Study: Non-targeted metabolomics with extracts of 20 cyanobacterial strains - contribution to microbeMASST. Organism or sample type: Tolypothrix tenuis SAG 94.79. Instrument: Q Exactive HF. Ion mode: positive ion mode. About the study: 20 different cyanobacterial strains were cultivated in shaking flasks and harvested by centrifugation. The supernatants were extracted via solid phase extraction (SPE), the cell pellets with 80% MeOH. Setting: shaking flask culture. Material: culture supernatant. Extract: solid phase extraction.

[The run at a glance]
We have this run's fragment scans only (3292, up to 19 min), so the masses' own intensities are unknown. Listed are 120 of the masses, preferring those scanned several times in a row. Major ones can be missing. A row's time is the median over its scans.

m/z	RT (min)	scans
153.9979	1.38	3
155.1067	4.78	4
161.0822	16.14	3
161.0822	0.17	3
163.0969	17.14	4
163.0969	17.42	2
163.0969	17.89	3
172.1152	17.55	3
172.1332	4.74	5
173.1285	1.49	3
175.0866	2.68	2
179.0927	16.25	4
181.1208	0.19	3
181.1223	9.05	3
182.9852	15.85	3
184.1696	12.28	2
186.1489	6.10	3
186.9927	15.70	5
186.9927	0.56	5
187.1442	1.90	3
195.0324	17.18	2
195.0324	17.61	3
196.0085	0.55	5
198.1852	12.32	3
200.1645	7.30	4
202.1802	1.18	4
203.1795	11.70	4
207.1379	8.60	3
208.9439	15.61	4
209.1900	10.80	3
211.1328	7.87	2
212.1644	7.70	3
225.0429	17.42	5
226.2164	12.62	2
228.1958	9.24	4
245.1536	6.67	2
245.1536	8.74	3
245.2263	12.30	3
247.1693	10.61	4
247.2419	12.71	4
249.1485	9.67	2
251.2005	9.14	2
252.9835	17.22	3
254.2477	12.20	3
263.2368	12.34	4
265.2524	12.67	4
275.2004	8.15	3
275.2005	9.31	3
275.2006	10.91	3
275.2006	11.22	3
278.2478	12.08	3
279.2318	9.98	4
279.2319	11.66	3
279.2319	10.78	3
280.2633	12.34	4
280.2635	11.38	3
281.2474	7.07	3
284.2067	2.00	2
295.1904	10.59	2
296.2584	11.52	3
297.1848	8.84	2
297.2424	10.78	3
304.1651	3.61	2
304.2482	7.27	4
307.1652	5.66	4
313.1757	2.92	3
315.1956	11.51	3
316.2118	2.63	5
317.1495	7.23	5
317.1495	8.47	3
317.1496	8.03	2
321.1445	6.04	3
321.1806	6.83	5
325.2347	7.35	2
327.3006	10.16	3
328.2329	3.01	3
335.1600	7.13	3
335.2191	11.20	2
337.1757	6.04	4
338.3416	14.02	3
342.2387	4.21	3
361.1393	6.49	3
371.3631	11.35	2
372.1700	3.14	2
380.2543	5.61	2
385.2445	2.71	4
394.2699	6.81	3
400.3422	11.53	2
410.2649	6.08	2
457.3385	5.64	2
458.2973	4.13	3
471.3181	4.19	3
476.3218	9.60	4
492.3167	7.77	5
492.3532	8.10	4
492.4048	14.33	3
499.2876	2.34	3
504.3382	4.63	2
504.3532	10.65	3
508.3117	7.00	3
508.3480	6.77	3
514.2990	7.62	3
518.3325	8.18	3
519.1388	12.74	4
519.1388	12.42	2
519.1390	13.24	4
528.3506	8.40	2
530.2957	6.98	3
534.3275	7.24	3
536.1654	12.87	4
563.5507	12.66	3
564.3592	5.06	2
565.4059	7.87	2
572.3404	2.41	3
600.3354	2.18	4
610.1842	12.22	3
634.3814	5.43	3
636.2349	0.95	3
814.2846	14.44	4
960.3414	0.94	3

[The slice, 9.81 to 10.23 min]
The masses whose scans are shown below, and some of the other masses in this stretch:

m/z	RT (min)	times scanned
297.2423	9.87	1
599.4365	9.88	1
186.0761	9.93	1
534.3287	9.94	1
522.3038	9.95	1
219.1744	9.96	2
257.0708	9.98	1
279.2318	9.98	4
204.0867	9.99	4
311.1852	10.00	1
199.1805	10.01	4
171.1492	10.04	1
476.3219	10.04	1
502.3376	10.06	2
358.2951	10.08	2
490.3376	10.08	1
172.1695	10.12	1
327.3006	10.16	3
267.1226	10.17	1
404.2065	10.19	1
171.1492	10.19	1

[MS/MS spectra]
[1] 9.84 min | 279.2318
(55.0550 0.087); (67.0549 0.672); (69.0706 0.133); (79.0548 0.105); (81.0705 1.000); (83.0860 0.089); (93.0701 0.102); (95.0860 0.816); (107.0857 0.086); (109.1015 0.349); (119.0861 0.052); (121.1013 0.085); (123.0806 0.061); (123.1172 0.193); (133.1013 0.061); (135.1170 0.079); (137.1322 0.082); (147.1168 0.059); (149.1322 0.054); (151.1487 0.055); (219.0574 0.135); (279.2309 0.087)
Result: Composition C18H31O2+; not identified further.
Peak formulas, by exact mass: 55.0550 C4H7+; 67.0549 C5H7+; 69.0706 C5H9+; 79.0548 C6H7+; 81.0705 C6H9+; 83.0860 C6H11+; 93.0701 C7H9+; 95.0860 C7H11+; 107.0857 C8H11+; 109.1015 C8H13+; 119.0861 C9H11+; 121.1013 C9H13+; 123.0806 C8H11O+; 123.1172 C9H15+; 133.1013 C10H13+; 135.1170 C10H15+; 137.1322 C10H17+; 147.1168 C11H15+; 149.1322 C11H17+; 151.1487 C11H19+; 279.2309 precursor

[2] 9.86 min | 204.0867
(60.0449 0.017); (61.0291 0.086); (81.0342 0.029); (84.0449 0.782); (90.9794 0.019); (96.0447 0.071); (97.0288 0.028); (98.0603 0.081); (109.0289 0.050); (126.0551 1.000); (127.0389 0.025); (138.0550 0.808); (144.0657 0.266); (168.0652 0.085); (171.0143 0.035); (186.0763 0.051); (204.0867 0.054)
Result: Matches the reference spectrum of N-acetylglucosamine. Formula C8H15NO6, ion [M+H-H2O]+, structure CC(O)=NC1C(O)OC(CO)C(O)C1O.
Peak formulas, by exact mass: 60.0449 C2H6NO+; 61.0291 C2H5O2+; 81.0342 C5H5O+; 84.0449 C4H6NO+; 96.0447 C5H6NO+; 97.0288 C5H5O2+; 98.0603 C5H8NO+; 109.0289 C6H5O2+; 126.0551 C6H8NO2+ (C2H6O3 lost); 127.0389 C6H7O3+ (C2H7NO2 lost); 138.0550 C7H8NO2+; 144.0657 C6H10NO3+ (C2H4O2 lost); 168.0652 C8H10NO3+ (2 H2O lost); 186.0763 C8H12NO4+ (H2O lost); 204.0867 precursor

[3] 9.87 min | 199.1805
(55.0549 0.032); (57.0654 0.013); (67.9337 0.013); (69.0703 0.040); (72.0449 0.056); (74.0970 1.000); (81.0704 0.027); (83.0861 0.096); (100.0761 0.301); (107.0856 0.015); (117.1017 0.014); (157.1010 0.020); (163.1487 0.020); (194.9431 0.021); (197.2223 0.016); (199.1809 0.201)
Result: Ion C11H23N2O+, likely [M+H]+ of C11H22N2O; structure open.
Peak formulas, by exact mass: 69.0703 C5H9+; 72.0449 C3H6NO+; 74.0970 C4H12N+; 83.0861 C6H11+; 100.0761 C5H10NO+ (C6H13N lost); 199.1809 precursor
Chance of each structure for C11H22N2O [M+H]+: 3-cyclohexyl-1,1-diethylurea, CCN(CC)C(=O)NC1CCCCC1 0.20; none of these 0.80

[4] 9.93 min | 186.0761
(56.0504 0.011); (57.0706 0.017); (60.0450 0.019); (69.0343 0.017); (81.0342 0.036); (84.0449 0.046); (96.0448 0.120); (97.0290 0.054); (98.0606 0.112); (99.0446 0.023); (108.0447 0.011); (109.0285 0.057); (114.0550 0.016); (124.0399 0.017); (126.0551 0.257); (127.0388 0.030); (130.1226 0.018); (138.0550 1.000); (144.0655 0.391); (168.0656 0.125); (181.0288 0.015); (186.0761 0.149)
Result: Composition C8H12NO4+; not identified further. Class: Organooxygen compounds.
Peak formulas, by exact mass: 84.0449 C4H6NO+; 96.0448 C5H6NO+ (C3H6O3 lost); 97.0290 C5H5O2+ (C3H7NO2 lost); 98.0606 C5H8NO+ (C3H4O3 lost); 109.0285 C6H5O2+ (C2H7NO2 lost); 126.0551 C6H8NO2+ (C2H4O2 lost); 138.0550 C7H8NO2+ (CH4O2 lost); 144.0655 C6H10NO3+ (C2H2O lost); 168.0656 C8H10NO3+ (H2O lost); 186.0761 precursor

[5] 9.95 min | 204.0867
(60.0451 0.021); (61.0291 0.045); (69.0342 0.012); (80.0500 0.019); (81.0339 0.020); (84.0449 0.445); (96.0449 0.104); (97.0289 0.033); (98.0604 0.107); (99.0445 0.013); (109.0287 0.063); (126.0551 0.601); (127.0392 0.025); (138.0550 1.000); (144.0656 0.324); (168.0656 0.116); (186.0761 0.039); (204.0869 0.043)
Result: Composition C8H14NO5+; not identified further.
Peak formulas, by exact mass: 61.0291 C2H5O2+; 84.0449 C4H6NO+; 96.0449 C5H6NO+; 98.0604 C5H8NO+; 109.0287 C6H5O2+; 126.0551 C6H8NO2+ (C2H6O3 lost); 138.0550 C7H8NO2+; 144.0656 C6H10NO3+ (C2H4O2 lost); 168.0656 C8H10NO3+ (2 H2O lost); 204.0869 precursor

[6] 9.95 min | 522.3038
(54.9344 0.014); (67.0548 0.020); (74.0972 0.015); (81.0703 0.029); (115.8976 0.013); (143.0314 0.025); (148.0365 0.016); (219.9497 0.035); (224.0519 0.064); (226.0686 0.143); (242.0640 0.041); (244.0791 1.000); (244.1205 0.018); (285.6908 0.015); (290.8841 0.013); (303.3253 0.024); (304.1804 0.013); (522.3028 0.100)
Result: Best ion formula, uncertain: C26H45NNaO8+.
Peak formulas, by exact mass: 226.0686 C8H13NNaO5+; 242.0640 C8H13NNaO6+; 244.0791 C8H15NNaO6+; 522.3028 precursor

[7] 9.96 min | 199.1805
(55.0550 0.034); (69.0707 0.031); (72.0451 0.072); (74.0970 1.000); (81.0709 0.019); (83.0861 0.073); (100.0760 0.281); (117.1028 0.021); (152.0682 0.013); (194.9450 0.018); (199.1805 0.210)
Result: Ion C11H23N2O+, likely [M+H]+ of C11H22N2O; structure open.
Peak formulas, by exact mass: 72.0451 C3H6NO+; 74.0970 C4H12N+; 83.0861 C6H11+; 100.0760 C5H10NO+ (C6H13N lost); 199.1805 precursor
Chance of each structure for C11H22N2O [M+H]+: 3-cyclohexyl-1,1-diethylurea, CCN(CC)C(=O)NC1CCCCC1 0.20; none of these 0.80

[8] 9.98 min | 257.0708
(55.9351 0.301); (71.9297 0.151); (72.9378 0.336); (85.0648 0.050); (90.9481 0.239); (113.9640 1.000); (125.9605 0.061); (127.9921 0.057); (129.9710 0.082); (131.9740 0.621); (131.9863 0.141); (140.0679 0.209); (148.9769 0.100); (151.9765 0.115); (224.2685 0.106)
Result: Probably not a sample metabolite as such: iron adduct ion, FeC10H19NO3+.

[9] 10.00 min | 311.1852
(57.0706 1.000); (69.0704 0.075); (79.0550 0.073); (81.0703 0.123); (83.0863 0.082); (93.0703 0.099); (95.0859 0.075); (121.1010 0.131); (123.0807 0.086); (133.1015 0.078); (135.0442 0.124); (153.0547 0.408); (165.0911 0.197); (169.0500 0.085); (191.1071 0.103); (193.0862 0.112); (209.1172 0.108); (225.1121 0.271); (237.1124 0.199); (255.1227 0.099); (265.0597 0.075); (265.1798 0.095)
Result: Ion C17H27O5+, likely [M+H]+ of C17H26O5; structure open.
Peak formulas, by exact mass: 57.0706 C4H9+; 69.0704 C5H9+; 79.0550 C6H7+; 81.0703 C6H9+; 83.0863 C6H11+; 93.0703 C7H9+; 95.0859 C7H11+; 121.1010 C9H13+; 123.0807 C8H11O+; 133.1015 C10H13+; 135.0442 C8H7O2+; 153.0547 C8H9O3+; 165.0911 C10H13O2+; 169.0500 C8H9O4+; 191.1071 C12H15O2+; 193.0862 C11H13O3+; 209.1172 C12H17O3+; 225.1121 C12H17O4+ (C5H10O lost); 237.1124 C13H17O4+ (C4H10O lost); 255.1227 C13H19O5+ (C4H8 lost); 265.1798 C16H25O3+ (CH2O2 lost)

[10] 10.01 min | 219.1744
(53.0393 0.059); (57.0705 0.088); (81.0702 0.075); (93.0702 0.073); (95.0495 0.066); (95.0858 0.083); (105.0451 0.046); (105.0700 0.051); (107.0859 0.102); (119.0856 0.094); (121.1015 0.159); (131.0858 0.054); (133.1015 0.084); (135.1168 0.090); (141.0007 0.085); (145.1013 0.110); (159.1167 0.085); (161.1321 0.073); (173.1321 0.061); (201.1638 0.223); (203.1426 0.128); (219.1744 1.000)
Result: Composition C15H23O+; not identified further.
Peak formulas, by exact mass: 53.0393 C4H5+; 57.0705 C4H9+; 81.0702 C6H9+; 93.0702 C7H9+; 95.0495 C6H7O+; 95.0858 C7H11+; 105.0700 C8H9+; 107.0859 C8H11+; 119.0856 C9H11+; 121.1015 C9H13+ (C6H10O lost); 131.0858 C10H11+ (C5H12O lost); 133.1015 C10H13+ (C5H10O lost); 135.1168 C10H15+ (C5H8O lost); 145.1013 C11H13+ (C4H10O lost); 159.1167 C12H15+ (C3H8O lost); 161.1321 C12H17+ (C3H6O lost); 173.1321 C13H17+ (C2H6O lost); 201.1638 C15H21+ (H2O lost); 203.1426 C14H19O+ (CH4 lost); 219.1744 precursor
Chance of each structure for C15H22O [M+H]+: alpha-Sinensal, C=CC(C)=CCC=C(C)CCC=C(C)C=O 0.15; none of these 0.85

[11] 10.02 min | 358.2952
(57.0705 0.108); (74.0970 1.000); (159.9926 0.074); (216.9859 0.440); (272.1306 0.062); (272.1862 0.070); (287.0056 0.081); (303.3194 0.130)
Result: Best ion formula, uncertain: C20H40NO4+.
Peak formulas, by exact mass: 57.0705 C4H9+; 74.0970 C4H12N+; 272.1862 C14H26NO4+ (C6H14 lost)

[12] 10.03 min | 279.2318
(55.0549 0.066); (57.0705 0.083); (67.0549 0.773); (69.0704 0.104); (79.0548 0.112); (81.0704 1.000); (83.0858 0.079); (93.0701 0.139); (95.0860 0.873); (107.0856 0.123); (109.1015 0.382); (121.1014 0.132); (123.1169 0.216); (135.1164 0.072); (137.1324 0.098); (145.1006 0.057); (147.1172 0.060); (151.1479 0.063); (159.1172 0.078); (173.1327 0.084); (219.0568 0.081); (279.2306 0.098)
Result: Composition C18H31O2+; not identified further. Class: Fatty Acyls.
Peak formulas, by exact mass: 55.0549 C4H7+; 57.0705 C4H9+; 67.0549 C5H7+; 69.0704 C5H9+; 79.0548 C6H7+; 81.0704 C6H9+; 83.0858 C6H11+; 93.0701 C7H9+; 95.0860 C7H11+; 107.0856 C8H11+; 109.1015 C8H13+; 121.1014 C9H13+; 123.1169 C9H15+; 135.1164 C10H15+; 137.1324 C10H17+; 145.1006 C11H13+; 147.1172 C11H15+; 151.1479 C11H19+; 279.2306 precursor

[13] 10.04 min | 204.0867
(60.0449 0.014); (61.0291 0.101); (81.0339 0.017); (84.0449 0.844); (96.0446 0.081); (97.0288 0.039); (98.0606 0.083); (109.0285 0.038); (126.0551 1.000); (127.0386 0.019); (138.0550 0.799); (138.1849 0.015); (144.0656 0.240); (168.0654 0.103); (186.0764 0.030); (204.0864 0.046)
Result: Composition C8H14NO5+; not identified further.
Peak formulas, by exact mass: 61.0291 C2H5O2+; 84.0449 C4H6NO+; 96.0446 C5H6NO+; 98.0606 C5H8NO+; 126.0551 C6H8NO2+ (C2H6O3 lost); 138.0550 C7H8NO2+; 144.0656 C6H10NO3+ (C2H4O2 lost); 168.0654 C8H10NO3+ (2 H2O lost); 204.0864 precursor

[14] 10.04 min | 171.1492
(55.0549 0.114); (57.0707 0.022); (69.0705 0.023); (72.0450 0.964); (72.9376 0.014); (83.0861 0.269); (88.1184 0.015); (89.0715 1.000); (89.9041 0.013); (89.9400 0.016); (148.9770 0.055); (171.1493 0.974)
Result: Ion C9H19N2O+, likely [M+H]+ of C9H18N2O; structure open.
Peak formulas, by exact mass: 55.0549 C4H7+; 72.0450 C3H6NO+ (C6H13N lost); 83.0861 C6H11+ (C3H8N2O lost); 89.0715 C3H9N2O+ (C6H10 lost); 171.1493 precursor
Chance of each structure for C9H18N2O [M+H]+: 3-Cyclohexyl-1,1-dimethylurea, CN(C)C(=O)NC1CCCCC1 0.28; none of these 0.72

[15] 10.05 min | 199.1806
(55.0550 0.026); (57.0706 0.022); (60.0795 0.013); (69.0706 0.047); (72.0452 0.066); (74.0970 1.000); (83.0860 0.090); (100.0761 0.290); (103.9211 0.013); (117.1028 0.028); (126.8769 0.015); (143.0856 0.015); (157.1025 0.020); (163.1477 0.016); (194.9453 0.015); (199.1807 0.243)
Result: Ion C11H23N2O+, likely [M+H]+ of C11H22N2O; structure open.
Peak formulas, by exact mass: 69.0706 C5H9+; 72.0452 C3H6NO+; 74.0970 C4H12N+; 83.0860 C6H11+; 100.0761 C5H10NO+ (C6H13N lost); 199.1807 precursor
Chance of each structure for C11H22N2O [M+H]+: 3-cyclohexyl-1,1-diethylurea, CCN(CC)C(=O)NC1CCCCC1 0.20; none of these 0.80

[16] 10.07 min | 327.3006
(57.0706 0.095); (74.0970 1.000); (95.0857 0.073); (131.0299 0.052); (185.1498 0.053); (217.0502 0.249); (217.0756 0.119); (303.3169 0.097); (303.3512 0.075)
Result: Composition C19H39N2O2+; not identified further.
Peak formulas, by exact mass: 57.0706 C4H9+; 74.0970 C4H12N+; 95.0857 C7H11+

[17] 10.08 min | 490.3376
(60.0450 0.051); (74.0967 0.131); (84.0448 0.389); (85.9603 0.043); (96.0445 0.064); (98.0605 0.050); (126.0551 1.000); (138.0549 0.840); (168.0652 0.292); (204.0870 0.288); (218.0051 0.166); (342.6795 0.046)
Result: Small ions: 138.0549 C7H8NO2+, 126.0551 C6H8NO2+, 96.0445 C5H6NO+, 84.0448 C4H6NO+, 74.0967 C4H12N+.

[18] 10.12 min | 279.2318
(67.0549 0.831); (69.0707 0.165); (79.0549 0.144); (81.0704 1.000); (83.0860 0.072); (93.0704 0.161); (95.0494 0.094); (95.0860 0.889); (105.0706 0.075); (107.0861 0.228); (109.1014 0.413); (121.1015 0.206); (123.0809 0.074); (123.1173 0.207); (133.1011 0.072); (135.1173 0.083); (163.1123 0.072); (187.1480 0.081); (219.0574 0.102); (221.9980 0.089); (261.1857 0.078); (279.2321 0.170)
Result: Composition C18H31O2+; not identified further. Class: Fatty Acyls.
Peak formulas, by exact mass: 67.0549 C5H7+; 69.0707 C5H9+; 79.0549 C6H7+; 81.0704 C6H9+; 83.0860 C6H11+; 93.0704 C7H9+; 95.0494 C6H7O+; 95.0860 C7H11+; 105.0706 C8H9+; 107.0861 C8H11+; 109.1014 C8H13+; 121.1015 C9H13+; 123.0809 C8H11O+; 123.1173 C9H15+; 133.1011 C10H13+; 135.1173 C10H15+; 163.1123 C11H15O+; 279.2321 precursor

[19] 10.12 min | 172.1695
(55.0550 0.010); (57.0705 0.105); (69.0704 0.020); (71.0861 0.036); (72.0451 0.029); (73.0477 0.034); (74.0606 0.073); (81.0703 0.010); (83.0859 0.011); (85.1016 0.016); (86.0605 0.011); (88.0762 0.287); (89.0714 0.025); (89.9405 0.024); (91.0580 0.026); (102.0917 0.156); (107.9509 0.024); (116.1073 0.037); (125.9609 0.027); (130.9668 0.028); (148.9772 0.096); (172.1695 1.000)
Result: Ion C10H22NO+, likely [M+H]+ of C10H21NO; structure open.
Peak formulas, by exact mass: 57.0705 C4H9+; 69.0704 C5H9+; 71.0861 C5H11+; 72.0451 C3H6NO+; 74.0606 C3H8NO+ (C7H14 lost); 85.1016 C6H13+ (C4H9NO lost); 88.0762 C4H10NO+ (C6H12 lost); 102.0917 C5H12NO+ (C5H10 lost); 116.1073 C6H14NO+ (C4H8 lost); 172.1695 precursor
Chance of each structure for C10H21NO [M+H]+: Decanamide, CCCCCCCCCC(N)=O 0.42; none of these 0.58

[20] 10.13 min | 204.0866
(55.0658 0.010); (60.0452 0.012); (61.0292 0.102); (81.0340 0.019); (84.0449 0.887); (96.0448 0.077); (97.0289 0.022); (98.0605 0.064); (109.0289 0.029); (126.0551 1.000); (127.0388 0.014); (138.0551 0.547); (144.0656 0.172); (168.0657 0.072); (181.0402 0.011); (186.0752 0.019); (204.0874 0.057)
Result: Composition C8H14NO5+; not identified further.
Peak formulas, by exact mass: 61.0292 C2H5O2+; 84.0449 C4H6NO+; 96.0448 C5H6NO+; 98.0605 C5H8NO+; 126.0551 C6H8NO2+ (C2H6O3 lost); 138.0551 C7H8NO2+; 144.0656 C6H10NO3+ (C2H4O2 lost); 168.0657 C8H10NO3+ (2 H2O lost); 204.0874 precursor

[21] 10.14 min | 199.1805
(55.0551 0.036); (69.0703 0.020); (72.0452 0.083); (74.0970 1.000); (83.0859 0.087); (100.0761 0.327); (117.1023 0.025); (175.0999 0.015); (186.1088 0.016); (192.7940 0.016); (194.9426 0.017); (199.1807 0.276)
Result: Ion C11H23N2O+, likely [M+H]+ of C11H22N2O; structure open. Class: Organic carbonic acids and derivatives.
Peak formulas, by exact mass: 72.0452 C3H6NO+; 74.0970 C4H12N+; 83.0859 C6H11+; 100.0761 C5H10NO+ (C6H13N lost); 199.1807 precursor
Chance of each structure for C11H22N2O [M+H]+: 3-cyclohexyl-1,1-diethylurea, CCN(CC)C(=O)NC1CCCCC1 0.20; none of these 0.80

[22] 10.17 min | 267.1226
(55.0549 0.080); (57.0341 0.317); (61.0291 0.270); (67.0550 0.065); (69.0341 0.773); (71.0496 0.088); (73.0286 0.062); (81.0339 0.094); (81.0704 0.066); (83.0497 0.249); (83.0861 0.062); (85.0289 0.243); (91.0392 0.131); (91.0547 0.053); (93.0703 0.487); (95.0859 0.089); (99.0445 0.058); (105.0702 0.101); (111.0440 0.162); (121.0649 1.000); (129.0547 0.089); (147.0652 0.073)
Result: Composition C14H19O5+; not identified further.
Peak formulas, by exact mass: 55.0549 C4H7+; 57.0341 C3H5O+; 61.0291 C2H5O2+; 67.0550 C5H7+; 69.0341 C4H5O+; 71.0496 C4H7O+; 73.0286 C3H5O2+; 81.0339 C5H5O+; 81.0704 C6H9+; 83.0497 C5H7O+; 83.0861 C6H11+; 85.0289 C4H5O2+; 91.0392 C3H7O3+; 91.0547 C7H7+; 93.0703 C7H9+; 95.0859 C7H11+; 99.0445 C5H7O2+; 105.0702 C8H9+; 111.0440 C6H7O2+; 121.0649 C8H9O+; 129.0547 C6H9O3+; 147.0652 C6H11O4+
Chance of each structure for C14H20O6 [M+H-H2O]+: Cc1ccc(C2OC(CO)C(O)C(C(O)CO)O2)cc1 0.06; Cc1ccc(C2OCC(O)C(C(O)C(O)CO)O2)cc1 0.06; none of these 0.88

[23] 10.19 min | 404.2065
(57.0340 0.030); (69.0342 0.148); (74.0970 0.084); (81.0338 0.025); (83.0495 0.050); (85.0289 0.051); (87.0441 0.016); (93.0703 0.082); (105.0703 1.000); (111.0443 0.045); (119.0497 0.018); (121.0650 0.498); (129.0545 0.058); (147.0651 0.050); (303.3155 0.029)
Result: Ion C22H30NO6+, likely [M+NH4]+ of C22H26O6; structure open.
Peak formulas, by exact mass: 69.0342 C4H5O+; 83.0495 C5H7O+; 85.0289 C4H5O2+; 93.0703 C7H9+; 105.0703 C8H9+; 111.0443 C6H7O2+; 121.0650 C8H9O+; 129.0545 C6H9O3+; 147.0651 C6H11O4+
Chance of each structure for C22H26O6 [M+NH4]+: Cc1ccc(C2OC3COC(c4ccc(C)cc4)OC3C(C(O)CO)O2)cc1 0.47; Cc1ccc(C2OCC(C(O)C(O)C3COC(c4ccc(C)cc4)O3)O2)cc1 0.09; Cc1ccccc1C1OC2COC(c3ccccc3C)OC2C(C(O)CO)O1 0.04; Cc1ccc(C2OCC(C3OC(c4ccc(C)cc4)OC3C(O)CO)O2)cc1 0.03; none of these 0.37

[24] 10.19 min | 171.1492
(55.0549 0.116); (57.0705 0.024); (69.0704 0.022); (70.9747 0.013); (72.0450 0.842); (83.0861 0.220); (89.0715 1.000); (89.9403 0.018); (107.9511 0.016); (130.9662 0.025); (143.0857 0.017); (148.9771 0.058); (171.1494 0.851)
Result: Ion C9H19N2O+, likely [M+H]+ of C9H18N2O; structure open.
Peak formulas, by exact mass: 55.0549 C4H7+; 72.0450 C3H6NO+ (C6H13N lost); 83.0861 C6H11+ (C3H8N2O lost); 89.0715 C3H9N2O+ (C6H10 lost); 171.1494 precursor
Chance of each structure for C9H18N2O [M+H]+: 3-Cyclohexyl-1,1-dimethylurea, CN(C)C(=O)NC1CCCCC1 0.28; none of these 0.72

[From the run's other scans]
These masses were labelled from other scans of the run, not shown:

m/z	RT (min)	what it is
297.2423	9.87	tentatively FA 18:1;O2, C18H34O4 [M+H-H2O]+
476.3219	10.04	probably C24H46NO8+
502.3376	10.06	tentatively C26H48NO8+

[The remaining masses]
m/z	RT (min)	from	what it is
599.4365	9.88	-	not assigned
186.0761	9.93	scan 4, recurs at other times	C8H12NO4+ (perhaps background, or a peak's tail)
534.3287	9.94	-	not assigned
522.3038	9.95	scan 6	tentatively C26H45NNaO8+
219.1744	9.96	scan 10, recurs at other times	C15H23O+ (perhaps background, or a peak's tail)
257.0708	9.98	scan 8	probably an iron adduct ion
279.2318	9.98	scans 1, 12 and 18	C18H31O2+
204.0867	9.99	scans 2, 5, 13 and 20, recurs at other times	putatively N-acetylglucosamine, C8H15NO6 [M+H-H2O]+ (perhaps background, or a peak's tail)
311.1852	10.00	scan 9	probably C17H26O5 [M+H]+
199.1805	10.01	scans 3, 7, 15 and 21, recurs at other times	probably C11H22N2O [M+H]+ (perhaps background, or a peak's tail)
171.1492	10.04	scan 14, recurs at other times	probably C9H18N2O [M+H]+ (perhaps background, or a peak's tail)
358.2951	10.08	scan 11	tentatively C20H40NO4+
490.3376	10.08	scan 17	not assigned
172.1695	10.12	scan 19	probably C10H21NO [M+H]+
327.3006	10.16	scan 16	C19H39N2O2+
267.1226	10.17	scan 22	C14H19O5+
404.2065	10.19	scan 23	probably C22H26O6 [M+NH4]+
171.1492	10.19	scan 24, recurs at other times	probably C9H18N2O [M+H]+ (perhaps background, or a peak's tail)